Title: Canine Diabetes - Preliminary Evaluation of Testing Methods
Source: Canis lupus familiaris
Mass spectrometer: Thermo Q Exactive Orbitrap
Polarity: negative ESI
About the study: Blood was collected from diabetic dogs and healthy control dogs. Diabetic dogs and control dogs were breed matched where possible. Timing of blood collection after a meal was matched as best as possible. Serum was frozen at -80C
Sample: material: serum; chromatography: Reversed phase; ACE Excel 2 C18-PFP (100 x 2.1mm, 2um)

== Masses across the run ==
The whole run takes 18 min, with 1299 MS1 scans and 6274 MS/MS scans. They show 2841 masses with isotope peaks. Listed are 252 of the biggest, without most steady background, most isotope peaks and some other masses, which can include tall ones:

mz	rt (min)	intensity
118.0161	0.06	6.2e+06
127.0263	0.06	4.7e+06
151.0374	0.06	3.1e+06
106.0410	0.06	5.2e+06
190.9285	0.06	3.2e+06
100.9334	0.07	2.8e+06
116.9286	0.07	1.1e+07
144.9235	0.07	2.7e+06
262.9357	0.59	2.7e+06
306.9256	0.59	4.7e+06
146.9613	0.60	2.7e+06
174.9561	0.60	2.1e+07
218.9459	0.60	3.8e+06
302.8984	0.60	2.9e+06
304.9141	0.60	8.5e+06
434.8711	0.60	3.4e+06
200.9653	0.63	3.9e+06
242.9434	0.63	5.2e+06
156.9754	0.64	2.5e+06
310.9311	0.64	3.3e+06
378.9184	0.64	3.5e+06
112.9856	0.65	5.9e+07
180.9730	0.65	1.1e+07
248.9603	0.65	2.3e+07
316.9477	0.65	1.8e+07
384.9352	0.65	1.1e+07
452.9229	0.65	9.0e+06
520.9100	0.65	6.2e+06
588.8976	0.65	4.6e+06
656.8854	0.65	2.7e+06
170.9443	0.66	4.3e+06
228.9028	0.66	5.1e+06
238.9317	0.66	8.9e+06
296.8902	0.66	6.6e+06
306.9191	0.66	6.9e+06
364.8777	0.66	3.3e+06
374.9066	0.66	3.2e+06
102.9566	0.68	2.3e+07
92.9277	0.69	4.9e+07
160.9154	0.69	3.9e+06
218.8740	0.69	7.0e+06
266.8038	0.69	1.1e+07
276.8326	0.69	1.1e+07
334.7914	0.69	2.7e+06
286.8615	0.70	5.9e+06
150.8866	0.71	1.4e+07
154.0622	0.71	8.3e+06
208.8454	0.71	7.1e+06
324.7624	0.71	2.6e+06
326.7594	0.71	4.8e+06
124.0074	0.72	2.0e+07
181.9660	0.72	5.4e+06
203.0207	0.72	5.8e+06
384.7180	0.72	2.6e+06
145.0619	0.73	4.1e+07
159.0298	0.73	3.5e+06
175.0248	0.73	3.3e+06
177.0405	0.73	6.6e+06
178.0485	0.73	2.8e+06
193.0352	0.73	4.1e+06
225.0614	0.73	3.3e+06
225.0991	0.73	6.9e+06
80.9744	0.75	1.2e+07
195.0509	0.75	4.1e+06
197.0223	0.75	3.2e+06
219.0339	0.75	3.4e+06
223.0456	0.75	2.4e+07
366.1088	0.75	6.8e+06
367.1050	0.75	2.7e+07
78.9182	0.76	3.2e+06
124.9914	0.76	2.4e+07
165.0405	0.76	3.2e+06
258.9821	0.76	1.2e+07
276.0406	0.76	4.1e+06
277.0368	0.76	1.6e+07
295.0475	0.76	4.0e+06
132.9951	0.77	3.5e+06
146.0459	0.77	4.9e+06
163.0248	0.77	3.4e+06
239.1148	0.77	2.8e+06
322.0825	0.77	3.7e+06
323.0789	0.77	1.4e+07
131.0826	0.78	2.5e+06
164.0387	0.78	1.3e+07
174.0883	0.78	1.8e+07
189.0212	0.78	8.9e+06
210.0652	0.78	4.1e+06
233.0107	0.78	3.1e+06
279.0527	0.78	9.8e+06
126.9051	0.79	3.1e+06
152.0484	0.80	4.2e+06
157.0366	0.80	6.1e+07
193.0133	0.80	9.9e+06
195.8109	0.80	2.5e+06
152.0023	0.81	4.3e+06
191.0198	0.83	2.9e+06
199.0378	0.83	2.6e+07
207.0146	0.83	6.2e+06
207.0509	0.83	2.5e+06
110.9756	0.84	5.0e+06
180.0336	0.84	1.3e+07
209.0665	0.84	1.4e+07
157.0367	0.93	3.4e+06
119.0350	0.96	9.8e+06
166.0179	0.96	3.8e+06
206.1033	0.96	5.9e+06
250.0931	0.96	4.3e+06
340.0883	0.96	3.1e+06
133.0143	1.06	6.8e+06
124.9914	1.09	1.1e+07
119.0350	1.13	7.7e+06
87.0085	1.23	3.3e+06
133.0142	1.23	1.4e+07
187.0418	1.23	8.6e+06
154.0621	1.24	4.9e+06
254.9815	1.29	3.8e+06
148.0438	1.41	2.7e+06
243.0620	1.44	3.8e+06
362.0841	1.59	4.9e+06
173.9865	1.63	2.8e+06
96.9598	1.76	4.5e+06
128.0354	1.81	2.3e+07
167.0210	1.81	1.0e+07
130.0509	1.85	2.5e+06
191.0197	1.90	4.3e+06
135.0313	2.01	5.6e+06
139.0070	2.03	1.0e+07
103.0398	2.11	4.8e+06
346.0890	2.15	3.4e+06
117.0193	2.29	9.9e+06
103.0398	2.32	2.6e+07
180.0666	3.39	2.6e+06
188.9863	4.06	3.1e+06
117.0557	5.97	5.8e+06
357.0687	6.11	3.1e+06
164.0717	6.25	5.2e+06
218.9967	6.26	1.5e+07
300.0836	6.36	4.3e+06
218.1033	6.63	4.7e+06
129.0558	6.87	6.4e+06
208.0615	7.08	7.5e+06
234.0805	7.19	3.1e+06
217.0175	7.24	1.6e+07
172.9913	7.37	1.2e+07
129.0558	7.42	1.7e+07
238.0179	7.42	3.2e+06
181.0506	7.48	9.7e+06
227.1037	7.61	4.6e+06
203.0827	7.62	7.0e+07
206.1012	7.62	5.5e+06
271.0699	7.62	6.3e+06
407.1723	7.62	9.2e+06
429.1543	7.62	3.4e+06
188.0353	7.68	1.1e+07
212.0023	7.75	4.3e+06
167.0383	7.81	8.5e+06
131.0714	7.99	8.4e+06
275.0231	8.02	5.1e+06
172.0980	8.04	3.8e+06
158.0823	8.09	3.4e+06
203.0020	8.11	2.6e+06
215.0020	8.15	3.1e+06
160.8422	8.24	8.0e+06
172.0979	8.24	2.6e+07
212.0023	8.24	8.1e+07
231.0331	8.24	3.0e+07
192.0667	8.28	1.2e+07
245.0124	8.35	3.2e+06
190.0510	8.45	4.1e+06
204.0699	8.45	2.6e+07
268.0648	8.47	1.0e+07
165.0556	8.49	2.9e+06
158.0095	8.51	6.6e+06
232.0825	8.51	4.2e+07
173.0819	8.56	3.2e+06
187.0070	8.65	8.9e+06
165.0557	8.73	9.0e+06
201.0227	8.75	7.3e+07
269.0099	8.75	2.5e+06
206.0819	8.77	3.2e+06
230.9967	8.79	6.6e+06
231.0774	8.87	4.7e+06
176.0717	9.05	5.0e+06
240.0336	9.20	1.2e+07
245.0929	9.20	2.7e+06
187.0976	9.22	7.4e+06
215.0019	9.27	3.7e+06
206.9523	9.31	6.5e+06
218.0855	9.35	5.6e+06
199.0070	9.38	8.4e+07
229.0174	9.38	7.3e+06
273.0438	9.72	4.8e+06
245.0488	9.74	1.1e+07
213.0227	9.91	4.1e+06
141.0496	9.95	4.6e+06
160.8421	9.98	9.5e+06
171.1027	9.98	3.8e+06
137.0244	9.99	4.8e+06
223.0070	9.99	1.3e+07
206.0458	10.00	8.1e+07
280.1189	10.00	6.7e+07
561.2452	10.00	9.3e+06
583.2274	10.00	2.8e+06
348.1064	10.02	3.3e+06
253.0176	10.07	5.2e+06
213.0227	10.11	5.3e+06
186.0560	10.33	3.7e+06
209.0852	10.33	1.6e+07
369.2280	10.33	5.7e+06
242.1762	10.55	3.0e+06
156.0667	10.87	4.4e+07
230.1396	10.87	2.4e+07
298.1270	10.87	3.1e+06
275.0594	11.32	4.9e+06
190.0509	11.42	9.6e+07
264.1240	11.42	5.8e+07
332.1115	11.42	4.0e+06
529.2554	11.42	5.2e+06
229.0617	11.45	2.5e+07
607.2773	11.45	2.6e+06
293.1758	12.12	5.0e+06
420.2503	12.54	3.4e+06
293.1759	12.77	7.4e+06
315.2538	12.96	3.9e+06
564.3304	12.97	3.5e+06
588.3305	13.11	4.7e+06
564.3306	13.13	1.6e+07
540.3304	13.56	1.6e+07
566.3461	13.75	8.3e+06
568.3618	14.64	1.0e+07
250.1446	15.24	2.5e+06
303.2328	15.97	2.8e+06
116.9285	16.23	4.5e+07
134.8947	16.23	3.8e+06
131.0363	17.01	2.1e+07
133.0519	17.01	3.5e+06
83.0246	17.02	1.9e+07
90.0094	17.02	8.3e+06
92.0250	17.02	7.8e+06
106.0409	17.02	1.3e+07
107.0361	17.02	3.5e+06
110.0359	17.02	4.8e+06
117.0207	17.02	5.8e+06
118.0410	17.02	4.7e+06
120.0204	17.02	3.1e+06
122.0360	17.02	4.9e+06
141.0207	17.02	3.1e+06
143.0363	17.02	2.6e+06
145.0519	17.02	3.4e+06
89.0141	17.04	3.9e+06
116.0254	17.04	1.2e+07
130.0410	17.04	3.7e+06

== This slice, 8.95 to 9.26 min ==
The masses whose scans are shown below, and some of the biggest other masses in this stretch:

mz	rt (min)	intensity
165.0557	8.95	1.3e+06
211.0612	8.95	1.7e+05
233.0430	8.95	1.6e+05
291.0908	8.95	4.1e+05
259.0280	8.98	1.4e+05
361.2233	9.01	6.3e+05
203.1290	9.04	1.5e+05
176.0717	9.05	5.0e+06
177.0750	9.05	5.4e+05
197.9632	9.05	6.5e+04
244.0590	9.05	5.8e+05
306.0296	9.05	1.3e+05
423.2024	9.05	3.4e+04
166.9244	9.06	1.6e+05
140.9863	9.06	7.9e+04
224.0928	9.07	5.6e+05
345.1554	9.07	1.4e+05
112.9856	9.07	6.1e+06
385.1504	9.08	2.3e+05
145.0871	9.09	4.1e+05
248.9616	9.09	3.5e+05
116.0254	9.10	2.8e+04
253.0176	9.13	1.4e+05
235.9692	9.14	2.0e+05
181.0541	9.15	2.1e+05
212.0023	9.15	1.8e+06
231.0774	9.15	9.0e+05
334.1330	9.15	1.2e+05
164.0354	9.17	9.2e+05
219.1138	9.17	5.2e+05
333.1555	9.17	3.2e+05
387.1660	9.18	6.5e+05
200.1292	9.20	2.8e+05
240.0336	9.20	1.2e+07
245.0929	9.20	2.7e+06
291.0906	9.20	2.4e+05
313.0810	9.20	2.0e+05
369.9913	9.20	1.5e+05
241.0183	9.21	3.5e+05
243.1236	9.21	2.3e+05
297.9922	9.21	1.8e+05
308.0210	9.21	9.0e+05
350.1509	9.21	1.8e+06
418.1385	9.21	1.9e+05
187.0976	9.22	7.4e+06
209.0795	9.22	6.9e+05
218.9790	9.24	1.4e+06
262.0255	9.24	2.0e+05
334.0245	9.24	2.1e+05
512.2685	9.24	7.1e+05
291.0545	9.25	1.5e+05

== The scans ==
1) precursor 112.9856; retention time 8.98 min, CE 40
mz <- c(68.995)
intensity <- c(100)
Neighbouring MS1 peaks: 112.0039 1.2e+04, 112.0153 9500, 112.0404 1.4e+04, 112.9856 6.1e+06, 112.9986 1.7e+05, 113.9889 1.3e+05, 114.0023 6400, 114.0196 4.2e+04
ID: [M-H]- of C2HF3O2, probably Trifluoroacetic acid, O=C(O)C(F)(F)F. Class: Carboxylic acids and derivatives.
Annotated peaks:
68.995 = CF3- (CO2 lost)
Ranked candidates for C2HF3O2 [M-H]-:
Trifluoroacetic acid, O=C(O)C(F)(F)F 81%
other 19%

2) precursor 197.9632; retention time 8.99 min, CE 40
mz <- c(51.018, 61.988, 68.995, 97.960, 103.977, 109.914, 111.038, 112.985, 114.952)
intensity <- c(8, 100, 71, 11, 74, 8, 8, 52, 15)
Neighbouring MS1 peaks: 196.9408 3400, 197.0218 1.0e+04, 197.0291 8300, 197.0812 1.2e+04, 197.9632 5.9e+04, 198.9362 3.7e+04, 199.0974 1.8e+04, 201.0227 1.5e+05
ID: Likely salt cluster ion: C2NO5F3Na-.

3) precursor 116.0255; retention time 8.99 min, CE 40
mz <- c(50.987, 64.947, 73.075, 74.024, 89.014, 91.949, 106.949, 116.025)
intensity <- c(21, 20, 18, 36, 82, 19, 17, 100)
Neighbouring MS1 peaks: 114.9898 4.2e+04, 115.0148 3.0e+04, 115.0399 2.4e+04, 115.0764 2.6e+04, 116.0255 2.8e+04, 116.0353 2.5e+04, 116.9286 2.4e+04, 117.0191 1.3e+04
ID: Ion formula probably C6H2N3-. The spectrum may be mixed.

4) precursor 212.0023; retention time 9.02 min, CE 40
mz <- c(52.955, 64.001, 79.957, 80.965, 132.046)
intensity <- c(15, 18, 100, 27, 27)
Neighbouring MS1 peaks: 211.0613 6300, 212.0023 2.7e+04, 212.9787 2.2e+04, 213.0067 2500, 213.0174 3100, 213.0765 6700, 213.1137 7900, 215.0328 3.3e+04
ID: Tentatively Indoxyl sulfate, O=S(=O)(O)Oc1c[nH]c2ccccc12 or a related isomer (C8H7NO4S, [M-H]-).
Annotated peaks:
132.046 = C8H6NO- (SO3 lost)
80.965 = HO3S-
Ranked candidates for C8H7NO4S [M-H]-:
Indoxyl sulfate, O=S(=O)(O)Oc1c[nH]c2ccccc12 48%
other 52%

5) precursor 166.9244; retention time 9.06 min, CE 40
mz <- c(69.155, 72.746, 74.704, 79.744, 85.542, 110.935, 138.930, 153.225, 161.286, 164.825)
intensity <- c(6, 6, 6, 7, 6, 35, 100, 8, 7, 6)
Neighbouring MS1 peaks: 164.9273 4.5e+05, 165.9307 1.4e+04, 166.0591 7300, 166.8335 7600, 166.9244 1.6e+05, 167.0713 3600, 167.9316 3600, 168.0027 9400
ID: Likely inorganic or metal-containing ion. A better scan would help confirm this.

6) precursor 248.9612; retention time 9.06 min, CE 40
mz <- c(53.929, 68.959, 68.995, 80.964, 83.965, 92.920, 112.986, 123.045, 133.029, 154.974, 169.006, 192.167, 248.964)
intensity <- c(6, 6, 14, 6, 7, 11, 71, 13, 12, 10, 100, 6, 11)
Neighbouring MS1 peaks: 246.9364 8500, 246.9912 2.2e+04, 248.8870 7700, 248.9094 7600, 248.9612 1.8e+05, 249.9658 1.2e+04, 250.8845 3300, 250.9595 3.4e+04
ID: Likely inorganic or metal-containing ion. A better scan would help confirm this.

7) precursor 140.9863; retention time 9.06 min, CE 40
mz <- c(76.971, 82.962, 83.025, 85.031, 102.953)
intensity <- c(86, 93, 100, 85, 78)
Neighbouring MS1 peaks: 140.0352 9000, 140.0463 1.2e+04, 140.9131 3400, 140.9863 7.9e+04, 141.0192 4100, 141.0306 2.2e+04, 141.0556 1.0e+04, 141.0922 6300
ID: Ion formula probably C2H5O5S-. Much of the strong signal is not assigned to this ion.

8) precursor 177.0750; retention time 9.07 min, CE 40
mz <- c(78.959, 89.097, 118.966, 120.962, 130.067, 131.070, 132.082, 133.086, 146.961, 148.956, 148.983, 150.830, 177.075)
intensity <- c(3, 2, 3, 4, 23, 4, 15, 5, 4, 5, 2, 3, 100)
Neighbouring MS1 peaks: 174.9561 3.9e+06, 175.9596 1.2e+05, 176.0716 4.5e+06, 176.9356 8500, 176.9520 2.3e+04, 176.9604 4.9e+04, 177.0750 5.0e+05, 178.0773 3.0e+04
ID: Ion formula C10H10NO2-; adduct and structure open. What was isolated is the M+1 isotope of that ion.

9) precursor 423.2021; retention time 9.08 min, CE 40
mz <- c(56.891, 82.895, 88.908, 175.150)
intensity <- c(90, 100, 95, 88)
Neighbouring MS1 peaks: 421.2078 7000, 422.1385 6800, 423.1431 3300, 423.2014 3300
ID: Ion formula C22H31O8-; adduct and structure open. Much of the strong signal is not assigned to this ion. The spectrum may be mixed.

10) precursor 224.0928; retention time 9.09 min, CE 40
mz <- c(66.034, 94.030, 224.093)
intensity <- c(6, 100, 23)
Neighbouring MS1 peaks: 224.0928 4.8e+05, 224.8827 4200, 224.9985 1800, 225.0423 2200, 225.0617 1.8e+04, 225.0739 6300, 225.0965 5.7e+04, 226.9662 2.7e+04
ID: C11H14NO4-; most likely C11H15NO4 as [M-H]-. No structure assigned.
Annotated peaks:
224.093 = C11H14NO4- (precursor)
94.030 = C5H4NO-
66.034 = C4H4N-

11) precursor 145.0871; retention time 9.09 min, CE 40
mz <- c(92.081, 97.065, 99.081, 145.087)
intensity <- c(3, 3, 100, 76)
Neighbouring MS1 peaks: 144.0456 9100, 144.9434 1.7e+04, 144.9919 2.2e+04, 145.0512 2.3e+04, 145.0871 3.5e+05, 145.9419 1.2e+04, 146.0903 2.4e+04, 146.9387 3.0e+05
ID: Ion formula C7H13O3-; adduct and structure open.
Annotated peaks:
145.087 = C7H13O3- (precursor)
99.081 = C6H11O- (CH2O2 lost)

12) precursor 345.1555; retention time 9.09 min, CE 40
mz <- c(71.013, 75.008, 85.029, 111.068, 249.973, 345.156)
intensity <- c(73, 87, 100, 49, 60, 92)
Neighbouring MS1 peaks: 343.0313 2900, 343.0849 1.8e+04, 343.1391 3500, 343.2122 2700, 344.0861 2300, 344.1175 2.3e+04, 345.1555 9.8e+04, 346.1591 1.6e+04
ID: Ion formula C16H25O8-; adduct and structure open.
Annotated peaks:
345.156 = C16H25O8- (precursor)
85.029 = C4H5O2-
75.008 = C2H3O3-
71.013 = C3H3O2-

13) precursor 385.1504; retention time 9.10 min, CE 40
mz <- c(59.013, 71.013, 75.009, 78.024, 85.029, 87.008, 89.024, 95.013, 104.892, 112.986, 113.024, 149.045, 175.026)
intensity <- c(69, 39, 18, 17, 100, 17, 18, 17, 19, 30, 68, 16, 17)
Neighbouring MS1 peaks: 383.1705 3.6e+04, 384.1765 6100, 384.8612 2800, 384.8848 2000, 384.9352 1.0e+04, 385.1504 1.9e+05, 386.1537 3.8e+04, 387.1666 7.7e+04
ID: C18H25O9-; most likely C18H26O9 as [M-H]-. No structure assigned.
Annotated peaks:
175.026 = C6H7O6-
149.045 = C5H9O5-
113.024 = C5H5O3-
95.013 = C5H3O2-
89.024 = C3H5O3-
87.008 = C3H3O3-
85.029 = C4H5O2-
75.009 = C2H3O3-
71.013 = C3H3O2-
59.013 = C2H3O2-

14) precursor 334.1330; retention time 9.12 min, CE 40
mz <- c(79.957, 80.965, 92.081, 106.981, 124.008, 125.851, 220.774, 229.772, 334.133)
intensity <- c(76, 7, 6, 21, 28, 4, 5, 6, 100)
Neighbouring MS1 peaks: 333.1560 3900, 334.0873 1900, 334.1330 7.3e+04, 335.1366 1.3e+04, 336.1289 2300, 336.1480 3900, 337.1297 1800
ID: C14H24NO6S-; most likely C14H25NO6S as [M-H]-. No structure assigned.
Annotated peaks:
334.133 = C14H24NO6S- (precursor)
124.008 = C2H6NO3S-
106.981 = C2H3O3S-
80.965 = HO3S-

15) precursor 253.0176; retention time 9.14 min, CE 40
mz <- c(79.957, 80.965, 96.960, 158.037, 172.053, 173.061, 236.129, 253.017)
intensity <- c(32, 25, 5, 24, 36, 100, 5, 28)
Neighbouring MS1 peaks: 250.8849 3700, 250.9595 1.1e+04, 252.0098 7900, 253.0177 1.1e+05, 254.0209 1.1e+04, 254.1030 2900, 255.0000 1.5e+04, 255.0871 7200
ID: C11H9O5S-; most likely C11H10O5S as [M-H]-. No structure assigned. Class: Naphthalenes.
Annotated peaks:
253.017 = C11H9O5S- (precursor)
173.061 = C11H9O2- (SO3 lost)
172.053 = C11H8O2-•
158.037 = C10H6O2-•
96.960 = HO4S-
80.965 = HO3S-
Ranked candidates for C11H10O5S [M-H]-:
Cc1cc(OS(=O)(=O)O)c2ccccc2c1O (in silico) 15%
1,4-dihydroxy-3-methylnaphthalene-2-sulfonic acid, Cc1c(S(=O)(=O)O)c(O)c2ccccc2c1O 6%
menadione sulfonic acid, CC1(S(=O)(=O)O)CC(=O)c2ccccc2C1=O 4%
(4-hydroxy-2-methylnaphthalen-1-yl) hydrogen sulfate, Cc1cc(O)c2ccccc2c1OS(=O)(=O)O (in silico) 3%
other 72%

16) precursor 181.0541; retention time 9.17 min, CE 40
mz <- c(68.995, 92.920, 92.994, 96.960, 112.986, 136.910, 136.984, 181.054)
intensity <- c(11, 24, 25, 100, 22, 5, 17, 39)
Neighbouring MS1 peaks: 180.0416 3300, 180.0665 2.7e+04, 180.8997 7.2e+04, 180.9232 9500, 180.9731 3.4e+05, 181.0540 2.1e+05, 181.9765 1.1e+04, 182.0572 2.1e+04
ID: Ion formula C6H13O4S-; adduct and structure open. Class: Organic sulfuric acids and derivatives.
Annotated peaks:
181.054 = C6H13O4S- (precursor)
96.960 = HO4S- (C6H12 lost)

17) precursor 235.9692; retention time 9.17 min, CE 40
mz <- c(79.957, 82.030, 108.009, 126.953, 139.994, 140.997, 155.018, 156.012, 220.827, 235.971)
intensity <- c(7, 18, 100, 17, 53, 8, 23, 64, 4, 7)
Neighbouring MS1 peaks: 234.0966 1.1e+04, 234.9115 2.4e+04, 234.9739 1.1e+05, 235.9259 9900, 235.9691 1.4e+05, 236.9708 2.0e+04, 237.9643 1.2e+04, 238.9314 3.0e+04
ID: Ion formula probably C6H6NO5S2-.
Annotated peaks:
235.971 = C6H6NO5S2- (precursor)
156.012 = C6H6NO2S- (SO3 lost)
139.994 = C6H4O2S-•
126.953 = CH3O3S2-
82.030 = C4H4NO-

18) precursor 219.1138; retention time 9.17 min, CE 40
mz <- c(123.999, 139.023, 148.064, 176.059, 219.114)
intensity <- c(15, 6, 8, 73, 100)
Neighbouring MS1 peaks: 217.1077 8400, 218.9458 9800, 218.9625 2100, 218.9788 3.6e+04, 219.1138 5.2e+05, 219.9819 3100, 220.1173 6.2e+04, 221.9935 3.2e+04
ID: C12H15N2O2-; most likely C12H16N2O2 as [M-H]-. No structure assigned.
Annotated peaks:
219.114 = C12H15N2O2- (precursor)
176.059 = C9H8N2O2-•
148.064 = C8H8N2O-•

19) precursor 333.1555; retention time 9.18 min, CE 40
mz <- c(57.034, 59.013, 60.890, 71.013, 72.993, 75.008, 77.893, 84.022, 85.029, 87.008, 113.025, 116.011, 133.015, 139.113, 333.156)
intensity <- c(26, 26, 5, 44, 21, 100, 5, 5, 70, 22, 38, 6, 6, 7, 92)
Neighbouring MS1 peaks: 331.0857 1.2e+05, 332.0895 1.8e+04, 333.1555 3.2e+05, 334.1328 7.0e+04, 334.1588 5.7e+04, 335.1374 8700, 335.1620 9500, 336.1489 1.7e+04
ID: C15H25O8-; most likely C15H26O8 as [M-H]-. No structure assigned.
Annotated peaks:
333.156 = C15H25O8- (precursor)
139.113 = C9H15O-
133.015 = C4H5O5-
113.025 = C5H5O3-
87.008 = C3H3O3-
85.029 = C4H5O2-
75.008 = C2H3O3-
72.993 = C2HO3-
71.013 = C3H3O2-
59.013 = C2H3O2-
57.034 = C3H5O-

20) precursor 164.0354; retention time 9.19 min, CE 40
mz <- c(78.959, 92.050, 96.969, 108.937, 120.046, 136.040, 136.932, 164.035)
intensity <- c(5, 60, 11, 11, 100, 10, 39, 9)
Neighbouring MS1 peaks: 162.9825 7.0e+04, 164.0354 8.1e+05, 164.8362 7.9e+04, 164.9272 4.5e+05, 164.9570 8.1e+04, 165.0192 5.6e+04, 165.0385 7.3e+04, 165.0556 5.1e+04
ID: C8H6NO3-; most likely C8H7NO3 as [M-H]-. No structure assigned.
Annotated peaks:
164.035 = C8H6NO3- (precursor)
136.040 = C7H6NO2- (CO lost)
120.046 = C7H6NO- (CO2 lost)
92.050 = C6H6N- (C2O3 lost)
Ranked candidates for C8H7NO3 [M-H]-:
Formylanthranilic acid, O=CNc1ccccc1C(=O)O 17%
other 83%

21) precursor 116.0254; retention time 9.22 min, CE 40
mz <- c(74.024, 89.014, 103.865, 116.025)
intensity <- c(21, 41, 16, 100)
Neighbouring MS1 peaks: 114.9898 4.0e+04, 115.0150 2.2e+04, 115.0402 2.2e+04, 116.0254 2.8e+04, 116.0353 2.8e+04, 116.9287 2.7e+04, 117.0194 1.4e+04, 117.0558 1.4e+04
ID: C6H2N3-; most likely C6H3N3 as [M-H]-. No structure assigned. The spectrum may be mixed.

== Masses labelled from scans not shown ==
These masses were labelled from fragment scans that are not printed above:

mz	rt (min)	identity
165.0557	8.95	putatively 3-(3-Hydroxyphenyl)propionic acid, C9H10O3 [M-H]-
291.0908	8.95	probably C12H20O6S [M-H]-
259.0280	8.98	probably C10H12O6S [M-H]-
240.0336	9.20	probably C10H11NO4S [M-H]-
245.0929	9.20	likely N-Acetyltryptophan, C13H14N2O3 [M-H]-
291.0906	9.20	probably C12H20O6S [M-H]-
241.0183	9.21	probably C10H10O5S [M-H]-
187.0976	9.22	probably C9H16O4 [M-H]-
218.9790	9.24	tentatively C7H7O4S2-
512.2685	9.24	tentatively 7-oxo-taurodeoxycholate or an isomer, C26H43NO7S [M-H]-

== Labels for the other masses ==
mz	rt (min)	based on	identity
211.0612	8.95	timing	probably [M+HCOO]- of the molecule that gives 165.0557 (putatively 3-(3-Hydroxyphenyl)propionic acid)
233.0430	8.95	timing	probably [M-H+HCOONa]- of the molecule that gives 165.0557 (putatively 3-(3-Hydroxyphenyl)propionic acid)
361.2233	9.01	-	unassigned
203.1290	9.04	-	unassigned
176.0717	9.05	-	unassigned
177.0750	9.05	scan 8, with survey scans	probably an isotope peak of 176.0717
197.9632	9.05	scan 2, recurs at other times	probably a salt cluster ion (perhaps background, or a peak's tail)
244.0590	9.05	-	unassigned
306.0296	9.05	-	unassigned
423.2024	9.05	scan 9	probably C22H31O8- (the spectrum may be mixed)
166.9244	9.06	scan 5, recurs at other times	probably an inorganic or metal-containing ion (perhaps background, or a peak's tail)
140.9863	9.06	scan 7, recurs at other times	tentatively C2H5O5S- (the spectrum may be mixed) (perhaps background, or a peak's tail)
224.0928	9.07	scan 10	probably C11H15NO4 [M-H]-
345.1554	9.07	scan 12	C16H25O8-
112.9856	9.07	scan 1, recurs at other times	likely Trifluoroacetic acid, C2HF3O2 [M-H]-, usually a lab contaminant (perhaps background, or a peak's tail)
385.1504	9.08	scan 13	probably C18H26O9 [M-H]-
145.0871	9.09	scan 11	C7H13O3-
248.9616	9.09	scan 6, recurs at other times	probably an inorganic or metal-containing ion (perhaps background, or a peak's tail)
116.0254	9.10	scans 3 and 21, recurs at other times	probably C6H3N3 [M-H]- (the spectrum may be mixed) (perhaps background, or a peak's tail)
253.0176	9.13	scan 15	probably C11H10O5S [M-H]-
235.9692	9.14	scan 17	tentatively C6H6NO5S2-
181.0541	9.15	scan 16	C6H13O4S-
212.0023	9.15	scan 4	tentatively Indoxyl sulfate or an isomer, C8H7NO4S [M-H]-
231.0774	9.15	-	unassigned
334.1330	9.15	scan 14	probably C14H25NO6S [M-H]-
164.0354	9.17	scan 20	probably C8H7NO3 [M-H]-
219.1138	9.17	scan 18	probably C12H16N2O2 [M-H]-
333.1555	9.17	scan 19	probably C15H26O8 [M-H]-
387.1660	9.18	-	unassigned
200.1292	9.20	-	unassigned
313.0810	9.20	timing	probably [M-H+HCOONa]- of the molecule that gives 245.0929 (likely N-Acetyltryptophan)
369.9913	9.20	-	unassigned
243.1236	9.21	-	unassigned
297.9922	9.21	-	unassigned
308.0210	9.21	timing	probably [M-H+HCOONa]- of the molecule that gives 240.0336 (C10H11NO4S)
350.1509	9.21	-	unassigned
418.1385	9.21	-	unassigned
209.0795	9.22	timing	probably [M+Na-2H]- of the molecule that gives 187.0976 (C9H16O4)
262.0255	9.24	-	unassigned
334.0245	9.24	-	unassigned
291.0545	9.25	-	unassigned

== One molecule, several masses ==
- At 8.95 min, 3 masses probably come from one molecule, putatively 3-(3-Hydroxyphenyl)propionic acid (C9H10O3): 165.0557 [M-H]-, 211.0612 [M+HCOO]- and 233.0430 [M-H+HCOONa]-.
- At 9.20 min, 2 masses probably come from one molecule, likely N-Acetyltryptophan (C13H14N2O3): 245.0929 [M-H]- and 313.0810 [M-H+HCOONa]-.
- At 9.20 min, 2 masses probably come from one molecule, C10H11NO4S: 240.0336 [M-H]- and 308.0210 [M-H+HCOONa]-.
- At 9.22 min, 2 masses probably come from one molecule, C9H16O4: 187.0976 [M-H]- and 209.0795 [M+Na-2H]-.